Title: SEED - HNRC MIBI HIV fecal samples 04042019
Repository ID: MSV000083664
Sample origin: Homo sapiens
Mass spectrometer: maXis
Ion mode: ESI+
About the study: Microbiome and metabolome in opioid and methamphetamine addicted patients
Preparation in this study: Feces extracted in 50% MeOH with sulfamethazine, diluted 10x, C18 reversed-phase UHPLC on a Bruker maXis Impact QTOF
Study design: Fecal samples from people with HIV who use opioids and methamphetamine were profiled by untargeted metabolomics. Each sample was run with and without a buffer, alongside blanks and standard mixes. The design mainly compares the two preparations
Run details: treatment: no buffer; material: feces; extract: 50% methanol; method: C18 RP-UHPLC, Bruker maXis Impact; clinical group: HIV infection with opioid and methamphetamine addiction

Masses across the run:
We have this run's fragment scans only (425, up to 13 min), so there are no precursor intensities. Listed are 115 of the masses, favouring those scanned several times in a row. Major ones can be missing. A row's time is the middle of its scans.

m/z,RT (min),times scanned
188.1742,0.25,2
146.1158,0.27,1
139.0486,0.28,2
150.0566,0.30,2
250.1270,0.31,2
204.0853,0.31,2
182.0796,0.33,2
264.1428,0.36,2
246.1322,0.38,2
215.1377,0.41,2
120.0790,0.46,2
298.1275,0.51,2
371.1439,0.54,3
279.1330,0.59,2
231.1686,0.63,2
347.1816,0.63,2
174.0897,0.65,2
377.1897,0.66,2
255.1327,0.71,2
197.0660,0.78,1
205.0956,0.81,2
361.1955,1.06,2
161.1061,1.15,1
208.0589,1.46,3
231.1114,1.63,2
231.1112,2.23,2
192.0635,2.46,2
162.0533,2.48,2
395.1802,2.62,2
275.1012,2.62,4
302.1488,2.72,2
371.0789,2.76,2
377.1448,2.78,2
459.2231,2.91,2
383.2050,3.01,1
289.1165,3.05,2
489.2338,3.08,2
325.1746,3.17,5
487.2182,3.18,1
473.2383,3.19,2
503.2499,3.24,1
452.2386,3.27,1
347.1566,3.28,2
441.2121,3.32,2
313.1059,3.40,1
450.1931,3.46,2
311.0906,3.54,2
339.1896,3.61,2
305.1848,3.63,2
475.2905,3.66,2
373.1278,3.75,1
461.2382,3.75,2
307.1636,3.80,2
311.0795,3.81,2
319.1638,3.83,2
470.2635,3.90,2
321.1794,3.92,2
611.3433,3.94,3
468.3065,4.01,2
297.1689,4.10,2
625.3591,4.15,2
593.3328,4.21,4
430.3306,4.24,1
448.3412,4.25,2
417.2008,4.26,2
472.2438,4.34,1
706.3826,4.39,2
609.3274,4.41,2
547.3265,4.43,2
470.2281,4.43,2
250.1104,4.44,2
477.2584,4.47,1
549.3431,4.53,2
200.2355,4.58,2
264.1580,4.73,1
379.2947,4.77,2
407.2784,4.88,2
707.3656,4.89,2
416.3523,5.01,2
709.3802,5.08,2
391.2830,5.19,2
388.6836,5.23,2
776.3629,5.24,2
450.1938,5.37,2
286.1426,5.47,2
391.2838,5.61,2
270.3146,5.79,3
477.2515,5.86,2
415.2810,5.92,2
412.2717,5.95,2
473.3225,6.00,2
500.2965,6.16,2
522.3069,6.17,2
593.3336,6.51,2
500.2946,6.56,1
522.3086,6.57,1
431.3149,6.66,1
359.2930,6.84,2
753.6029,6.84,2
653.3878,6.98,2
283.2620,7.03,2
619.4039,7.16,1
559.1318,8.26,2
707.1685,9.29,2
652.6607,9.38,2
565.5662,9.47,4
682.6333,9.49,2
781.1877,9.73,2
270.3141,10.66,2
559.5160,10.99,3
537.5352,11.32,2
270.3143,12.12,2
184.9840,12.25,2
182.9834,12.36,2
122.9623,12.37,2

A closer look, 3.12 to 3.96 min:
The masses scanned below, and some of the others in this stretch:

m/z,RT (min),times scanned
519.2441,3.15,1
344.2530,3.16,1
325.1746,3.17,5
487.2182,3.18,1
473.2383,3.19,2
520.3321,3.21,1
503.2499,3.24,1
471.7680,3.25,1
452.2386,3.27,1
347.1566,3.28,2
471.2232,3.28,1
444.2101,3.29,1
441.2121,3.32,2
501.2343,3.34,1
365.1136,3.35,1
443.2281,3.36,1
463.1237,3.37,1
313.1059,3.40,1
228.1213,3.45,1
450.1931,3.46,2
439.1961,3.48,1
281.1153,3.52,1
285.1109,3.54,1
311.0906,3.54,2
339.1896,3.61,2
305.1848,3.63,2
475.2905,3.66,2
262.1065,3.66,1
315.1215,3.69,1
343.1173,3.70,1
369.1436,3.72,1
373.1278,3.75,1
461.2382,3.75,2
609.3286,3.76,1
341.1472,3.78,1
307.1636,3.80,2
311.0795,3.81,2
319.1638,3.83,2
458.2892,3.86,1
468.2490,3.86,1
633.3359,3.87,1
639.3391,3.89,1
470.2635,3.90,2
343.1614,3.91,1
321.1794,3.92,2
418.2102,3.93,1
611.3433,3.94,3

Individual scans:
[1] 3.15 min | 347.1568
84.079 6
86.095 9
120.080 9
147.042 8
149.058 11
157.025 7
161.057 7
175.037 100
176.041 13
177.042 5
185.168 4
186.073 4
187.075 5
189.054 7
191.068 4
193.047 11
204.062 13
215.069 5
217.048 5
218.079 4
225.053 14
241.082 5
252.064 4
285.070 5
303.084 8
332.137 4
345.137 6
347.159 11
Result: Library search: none. No confident formula. Small ions: 120.080 C8H10N+, 86.095 C5H12N+, 84.079 C5H10N+.

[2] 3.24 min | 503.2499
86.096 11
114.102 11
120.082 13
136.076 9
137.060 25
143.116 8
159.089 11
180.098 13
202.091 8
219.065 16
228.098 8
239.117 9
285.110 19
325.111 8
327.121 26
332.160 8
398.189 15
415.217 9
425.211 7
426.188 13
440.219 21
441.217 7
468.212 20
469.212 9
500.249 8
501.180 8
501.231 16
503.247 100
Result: Tentative composition C25H35N4O7+. This scan alone may not settle the call.

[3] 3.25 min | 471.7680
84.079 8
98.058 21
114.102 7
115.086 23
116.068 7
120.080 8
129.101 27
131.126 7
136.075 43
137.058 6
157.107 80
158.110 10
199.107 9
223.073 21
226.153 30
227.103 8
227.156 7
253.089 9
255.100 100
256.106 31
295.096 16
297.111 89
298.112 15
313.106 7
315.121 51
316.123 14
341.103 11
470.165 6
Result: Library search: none. No confident formula. Small ions: 120.080 C8H10N+, 116.068 C5H10NO2+, 115.086 C5H11N2O+, 84.079 C5H10N+.

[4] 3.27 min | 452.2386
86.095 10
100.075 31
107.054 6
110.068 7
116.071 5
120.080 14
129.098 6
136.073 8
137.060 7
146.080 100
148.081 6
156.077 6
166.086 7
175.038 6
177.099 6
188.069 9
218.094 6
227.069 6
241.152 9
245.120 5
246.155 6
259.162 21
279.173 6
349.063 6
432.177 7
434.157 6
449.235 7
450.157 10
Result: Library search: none. No confident formula. Small ions: 146.080 C6H12NO3+, 120.080 C8H10N+, 86.095 C5H12N+.

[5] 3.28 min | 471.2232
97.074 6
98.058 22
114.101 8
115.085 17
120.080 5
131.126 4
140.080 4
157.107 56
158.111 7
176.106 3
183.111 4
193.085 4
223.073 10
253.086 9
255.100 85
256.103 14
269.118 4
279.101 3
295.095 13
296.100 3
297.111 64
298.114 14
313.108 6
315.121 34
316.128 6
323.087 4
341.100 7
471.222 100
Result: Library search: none. No confident formula. Small ions: 120.080 C8H10N+, 115.085 C5H11N2O+.

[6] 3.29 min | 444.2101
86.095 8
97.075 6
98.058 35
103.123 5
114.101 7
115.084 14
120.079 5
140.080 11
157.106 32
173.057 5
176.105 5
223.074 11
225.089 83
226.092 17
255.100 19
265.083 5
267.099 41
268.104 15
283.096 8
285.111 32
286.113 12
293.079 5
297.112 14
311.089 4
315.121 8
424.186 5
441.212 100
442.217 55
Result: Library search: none. No confident formula. Small ions: 115.084 C5H11N2O+, 86.095 C5H12N+.

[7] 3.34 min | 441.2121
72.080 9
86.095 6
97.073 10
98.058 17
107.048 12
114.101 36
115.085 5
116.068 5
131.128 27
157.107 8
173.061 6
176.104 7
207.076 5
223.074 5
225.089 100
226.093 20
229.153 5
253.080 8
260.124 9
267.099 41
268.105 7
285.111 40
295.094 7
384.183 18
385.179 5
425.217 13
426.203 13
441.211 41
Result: Likely formula C23H28N4O5 ([M+H]+, ion C23H29N4O5+). This scan alone may not settle the call.

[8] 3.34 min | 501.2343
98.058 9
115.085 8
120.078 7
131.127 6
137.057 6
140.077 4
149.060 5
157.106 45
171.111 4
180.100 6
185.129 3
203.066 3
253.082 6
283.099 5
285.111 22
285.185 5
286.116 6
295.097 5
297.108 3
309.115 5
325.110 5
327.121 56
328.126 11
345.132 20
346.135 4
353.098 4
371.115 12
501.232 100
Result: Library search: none. No confident formula. Small ions: 131.127 C5H15N4+, 115.085 C5H11N2O+.

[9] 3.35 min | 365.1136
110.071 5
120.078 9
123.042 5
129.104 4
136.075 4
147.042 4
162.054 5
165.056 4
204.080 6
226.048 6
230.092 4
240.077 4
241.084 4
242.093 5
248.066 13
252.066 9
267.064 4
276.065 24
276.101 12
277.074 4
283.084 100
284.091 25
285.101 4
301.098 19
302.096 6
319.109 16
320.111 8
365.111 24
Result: Assigned ions: 283.084 C19H11N2O+, 276.101 C18H14NO2+. The ion is C20H17N2O5+.

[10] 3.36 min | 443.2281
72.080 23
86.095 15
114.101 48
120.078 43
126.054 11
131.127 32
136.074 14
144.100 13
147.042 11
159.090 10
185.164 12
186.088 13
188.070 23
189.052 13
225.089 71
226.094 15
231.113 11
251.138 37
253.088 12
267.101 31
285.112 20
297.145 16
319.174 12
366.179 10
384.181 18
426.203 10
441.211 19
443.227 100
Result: Likely formula C23H30N4O5 ([M+H]+, ion C23H31N4O5+). This scan alone may not settle the call.

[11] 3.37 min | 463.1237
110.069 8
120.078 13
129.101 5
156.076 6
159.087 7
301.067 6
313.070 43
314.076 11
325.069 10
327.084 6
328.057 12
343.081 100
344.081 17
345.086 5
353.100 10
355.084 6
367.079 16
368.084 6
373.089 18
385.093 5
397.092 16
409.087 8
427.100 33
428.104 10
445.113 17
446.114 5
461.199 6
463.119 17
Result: Assigned ions: 427.100 C22H19O9+, 373.089 C19H17O8+, 343.081 C18H15O7+, 313.070 C17H13O6+. The ion is C22H23O11+. Class: Flavonoids.

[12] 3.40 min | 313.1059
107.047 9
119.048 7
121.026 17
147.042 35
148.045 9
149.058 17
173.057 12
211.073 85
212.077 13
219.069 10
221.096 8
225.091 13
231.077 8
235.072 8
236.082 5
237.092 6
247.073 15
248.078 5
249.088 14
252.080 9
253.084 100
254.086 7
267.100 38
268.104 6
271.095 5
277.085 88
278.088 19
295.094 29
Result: Fragments: 295.094 C18H15O4+, 277.085 C18H13O3+, 267.100 C17H15O3+, 253.084 C16H13O3+, 211.073 C14H11O2+, 147.042 C9H7O2+. Likely formula C18H16O5 ([M+H]+, ion C18H17O5+).

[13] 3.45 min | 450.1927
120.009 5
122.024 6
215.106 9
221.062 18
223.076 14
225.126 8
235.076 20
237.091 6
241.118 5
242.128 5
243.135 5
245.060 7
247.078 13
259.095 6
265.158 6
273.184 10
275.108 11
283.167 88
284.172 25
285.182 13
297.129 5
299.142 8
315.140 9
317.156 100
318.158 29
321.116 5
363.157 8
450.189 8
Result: Fragment formulas: 317.156 C19H25O2S+, 235.076 C13H15O2S+, 221.062 C12H13O2S+. The ion is C23H32NO6S+.

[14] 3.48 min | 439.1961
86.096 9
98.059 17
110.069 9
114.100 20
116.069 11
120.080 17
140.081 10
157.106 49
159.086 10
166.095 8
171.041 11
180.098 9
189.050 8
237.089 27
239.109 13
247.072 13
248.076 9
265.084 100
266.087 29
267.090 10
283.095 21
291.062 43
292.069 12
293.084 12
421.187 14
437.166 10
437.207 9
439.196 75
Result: Tentative composition C23H27N4O5+.
Candidates for C23H26N4O5 [M+H]+, with the chance of each: NC(N)=NCCCCNC(=O)C1c2cc(C=CC(=O)O)ccc2OC1c1ccc(O)cc1, p=0.15; NC(N)=NCCCCNC(=O)C=Cc1ccc2c(c1)C(C(=O)O)C(c1ccc(O)cc1)O2, p=0.08; NC(N)=NCCCCNC(=CC=O)c1ccc2c(c1)C(C(=O)O)C(c1ccc(O)cc1)O2, p=0.06; other, p=0.71

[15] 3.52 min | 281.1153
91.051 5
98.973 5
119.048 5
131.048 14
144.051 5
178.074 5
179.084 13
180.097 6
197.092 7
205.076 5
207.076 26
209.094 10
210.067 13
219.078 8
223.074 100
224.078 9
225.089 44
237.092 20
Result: Tentative composition C18H17O3+.

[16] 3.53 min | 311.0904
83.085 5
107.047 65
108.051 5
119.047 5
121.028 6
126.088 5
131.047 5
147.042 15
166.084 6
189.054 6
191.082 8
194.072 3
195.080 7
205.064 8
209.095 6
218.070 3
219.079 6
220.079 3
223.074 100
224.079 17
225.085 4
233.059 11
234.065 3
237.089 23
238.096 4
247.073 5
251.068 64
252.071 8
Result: The ion is C18H15O5+.

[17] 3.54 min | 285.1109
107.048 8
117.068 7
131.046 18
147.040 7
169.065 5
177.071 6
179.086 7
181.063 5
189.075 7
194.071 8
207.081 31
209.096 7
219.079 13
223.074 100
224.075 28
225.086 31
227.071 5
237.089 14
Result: Peaks explained: 237.089 C16H13O2+, 223.074 C15H11O2+, 219.079 C16H11O+, 209.096 C15H13O+, 117.068 C9H9+, 107.048 C7H7O+. The ion is C17H17O4+.
Candidates for C17H16O4 [M+H]+, with the chance of each: 3-[(3-hydroxyphenyl)-bis(oxiran-2-yl)methyl]phenol, Oc1cccc(C(c2cccc(O)c2)(C2CO2)C2CO2)c1, p=0.11; 4-[(4-hydroxyphenyl)-bis(oxiran-2-yl)methyl]phenol, Oc1ccc(C(c2ccc(O)cc2)(C2CO2)C2CO2)cc1, p=0.08; OCC1OC(c2ccc(O)cc2)C=C1c1ccc(O)cc1, p=0.08; HMDRA, O=C1C=CC2(C=C1)C1COCC2c2cc(O)c(O)cc2C1, p=0.05; OCC(O)Cc1ccc2oc(-c3ccc(O)cc3)cc2c1 (in silico), p=0.04; other, p=0.64

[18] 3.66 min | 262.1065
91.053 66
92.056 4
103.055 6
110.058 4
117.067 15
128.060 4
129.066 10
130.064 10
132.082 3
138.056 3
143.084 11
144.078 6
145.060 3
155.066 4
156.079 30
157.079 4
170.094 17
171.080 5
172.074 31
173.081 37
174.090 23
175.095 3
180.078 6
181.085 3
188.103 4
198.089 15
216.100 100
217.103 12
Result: Likely formula C14H15NO4 ([M+H]+, ion C14H16NO4+).

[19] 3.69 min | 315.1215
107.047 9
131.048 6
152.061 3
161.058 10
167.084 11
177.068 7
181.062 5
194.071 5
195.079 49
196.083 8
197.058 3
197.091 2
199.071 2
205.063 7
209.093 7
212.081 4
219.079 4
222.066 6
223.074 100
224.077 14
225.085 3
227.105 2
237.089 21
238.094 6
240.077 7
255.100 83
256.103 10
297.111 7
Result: Peaks explained: 255.100 C16H15O3+, 237.089 C16H13O2+, 223.074 C15H11O2+, 195.079 C14H11O+. Likely formula C18H18O5 ([M+H]+, ion C18H19O5+).

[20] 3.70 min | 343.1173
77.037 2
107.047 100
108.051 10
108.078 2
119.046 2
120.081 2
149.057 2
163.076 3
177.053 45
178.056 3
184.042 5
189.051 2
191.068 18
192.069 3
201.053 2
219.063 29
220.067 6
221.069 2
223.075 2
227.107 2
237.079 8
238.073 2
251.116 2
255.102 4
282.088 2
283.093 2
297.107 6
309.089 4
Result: Fragments: 297.107 C18H17O4+, 219.063 C12H11O4+, 191.068 C11H11O3+, 177.053 C10H9O3+, 107.047 C7H7O+. Likely formula C19H18O6 ([M+H]+, ion C19H19O6+).

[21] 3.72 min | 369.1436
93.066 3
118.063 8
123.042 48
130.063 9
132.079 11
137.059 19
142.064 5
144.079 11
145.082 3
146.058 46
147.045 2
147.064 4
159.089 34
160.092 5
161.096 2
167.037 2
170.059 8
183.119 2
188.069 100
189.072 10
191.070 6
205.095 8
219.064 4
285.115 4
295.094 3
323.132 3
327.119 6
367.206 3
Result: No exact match. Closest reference: a known compound, O=C(CCc1ccccc1)NC(Cc1c[nH]c2ccccc12)C(=O)O ([M+H]+ 337.1547), shifted by +31.9898 (+O2). (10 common, 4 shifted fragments) Formula C20H20N2O5, [M+H]+. Probably two more oxygens; the site is not known. The scaffold is a hypothesis.

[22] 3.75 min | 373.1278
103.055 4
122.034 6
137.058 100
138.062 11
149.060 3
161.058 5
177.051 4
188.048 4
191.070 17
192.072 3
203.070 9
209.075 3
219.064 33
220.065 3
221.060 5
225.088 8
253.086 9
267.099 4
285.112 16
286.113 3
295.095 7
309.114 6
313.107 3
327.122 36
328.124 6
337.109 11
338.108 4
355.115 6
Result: Peaks explained: 327.122 C19H19O5+, 219.064 C12H11O4+, 137.058 C8H9O2+. Likely formula C20H20O7 ([M+H]+, ion C20H21O7+).

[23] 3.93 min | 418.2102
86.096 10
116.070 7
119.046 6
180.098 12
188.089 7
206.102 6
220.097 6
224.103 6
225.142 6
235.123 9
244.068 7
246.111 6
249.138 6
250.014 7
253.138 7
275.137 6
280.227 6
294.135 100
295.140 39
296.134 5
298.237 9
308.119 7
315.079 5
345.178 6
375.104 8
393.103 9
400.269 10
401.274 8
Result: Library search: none. Ranked ion formulas (unconfirmed): C25H28N3O3+, score 0.17. Small ions: 116.070 C5H10NO2+, 86.096 C5H12N+.

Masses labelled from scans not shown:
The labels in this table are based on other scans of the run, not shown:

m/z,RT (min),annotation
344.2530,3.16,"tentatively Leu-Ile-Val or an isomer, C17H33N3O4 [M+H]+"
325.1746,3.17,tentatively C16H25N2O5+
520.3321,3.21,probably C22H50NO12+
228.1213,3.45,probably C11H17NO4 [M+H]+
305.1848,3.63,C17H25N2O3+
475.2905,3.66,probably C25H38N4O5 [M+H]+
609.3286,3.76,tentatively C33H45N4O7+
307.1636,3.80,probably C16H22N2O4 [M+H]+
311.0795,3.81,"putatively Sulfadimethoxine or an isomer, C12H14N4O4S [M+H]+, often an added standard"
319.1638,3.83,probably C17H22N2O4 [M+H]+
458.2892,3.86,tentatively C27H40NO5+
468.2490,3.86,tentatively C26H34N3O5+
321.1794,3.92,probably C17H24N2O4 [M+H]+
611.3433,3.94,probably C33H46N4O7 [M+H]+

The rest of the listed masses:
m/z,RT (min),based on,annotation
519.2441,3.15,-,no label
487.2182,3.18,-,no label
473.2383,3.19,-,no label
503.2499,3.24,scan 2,tentatively C25H35N4O7+
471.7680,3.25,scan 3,no label
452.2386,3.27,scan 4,no label
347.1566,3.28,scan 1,no label
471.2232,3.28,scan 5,no label
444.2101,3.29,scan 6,no label
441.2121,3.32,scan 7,probably C23H28N4O5 [M+H]+
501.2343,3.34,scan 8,no label
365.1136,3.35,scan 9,C20H17N2O5+
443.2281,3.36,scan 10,probably C23H30N4O5 [M+H]+
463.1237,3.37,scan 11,C22H23O11+
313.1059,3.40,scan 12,probably C18H16O5 [M+H]+
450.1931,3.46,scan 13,C23H32NO6S+
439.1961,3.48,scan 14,tentatively C23H27N4O5+
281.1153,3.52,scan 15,tentatively C18H17O3+
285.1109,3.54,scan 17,C17H17O4+
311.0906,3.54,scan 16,C18H15O5+
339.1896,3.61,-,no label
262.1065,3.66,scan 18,probably C14H15NO4 [M+H]+
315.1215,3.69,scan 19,probably C18H18O5 [M+H]+
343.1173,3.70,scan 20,probably C19H18O6 [M+H]+
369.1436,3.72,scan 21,probably C20H20N2O5 [M+H]+
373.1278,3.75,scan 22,probably C20H20O7 [M+H]+
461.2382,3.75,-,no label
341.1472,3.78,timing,probably [M+Na]+ of the molecule that gives 319.1638 (C17H22N2O4)
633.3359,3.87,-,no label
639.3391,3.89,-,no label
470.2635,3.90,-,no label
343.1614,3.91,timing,probably [M+Na]+ of the molecule that gives 321.1794 (C17H24N2O4)
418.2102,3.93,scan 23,no label

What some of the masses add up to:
- At 3.83 min, 2 masses probably come from one molecule, C17H22N2O4: 319.1638 [M+H]+ and 341.1472 [M+Na]+.
- At 3.92 min, 2 masses probably come from one molecule, C17H24N2O4: 321.1794 [M+H]+ and 343.1614 [M+Na]+.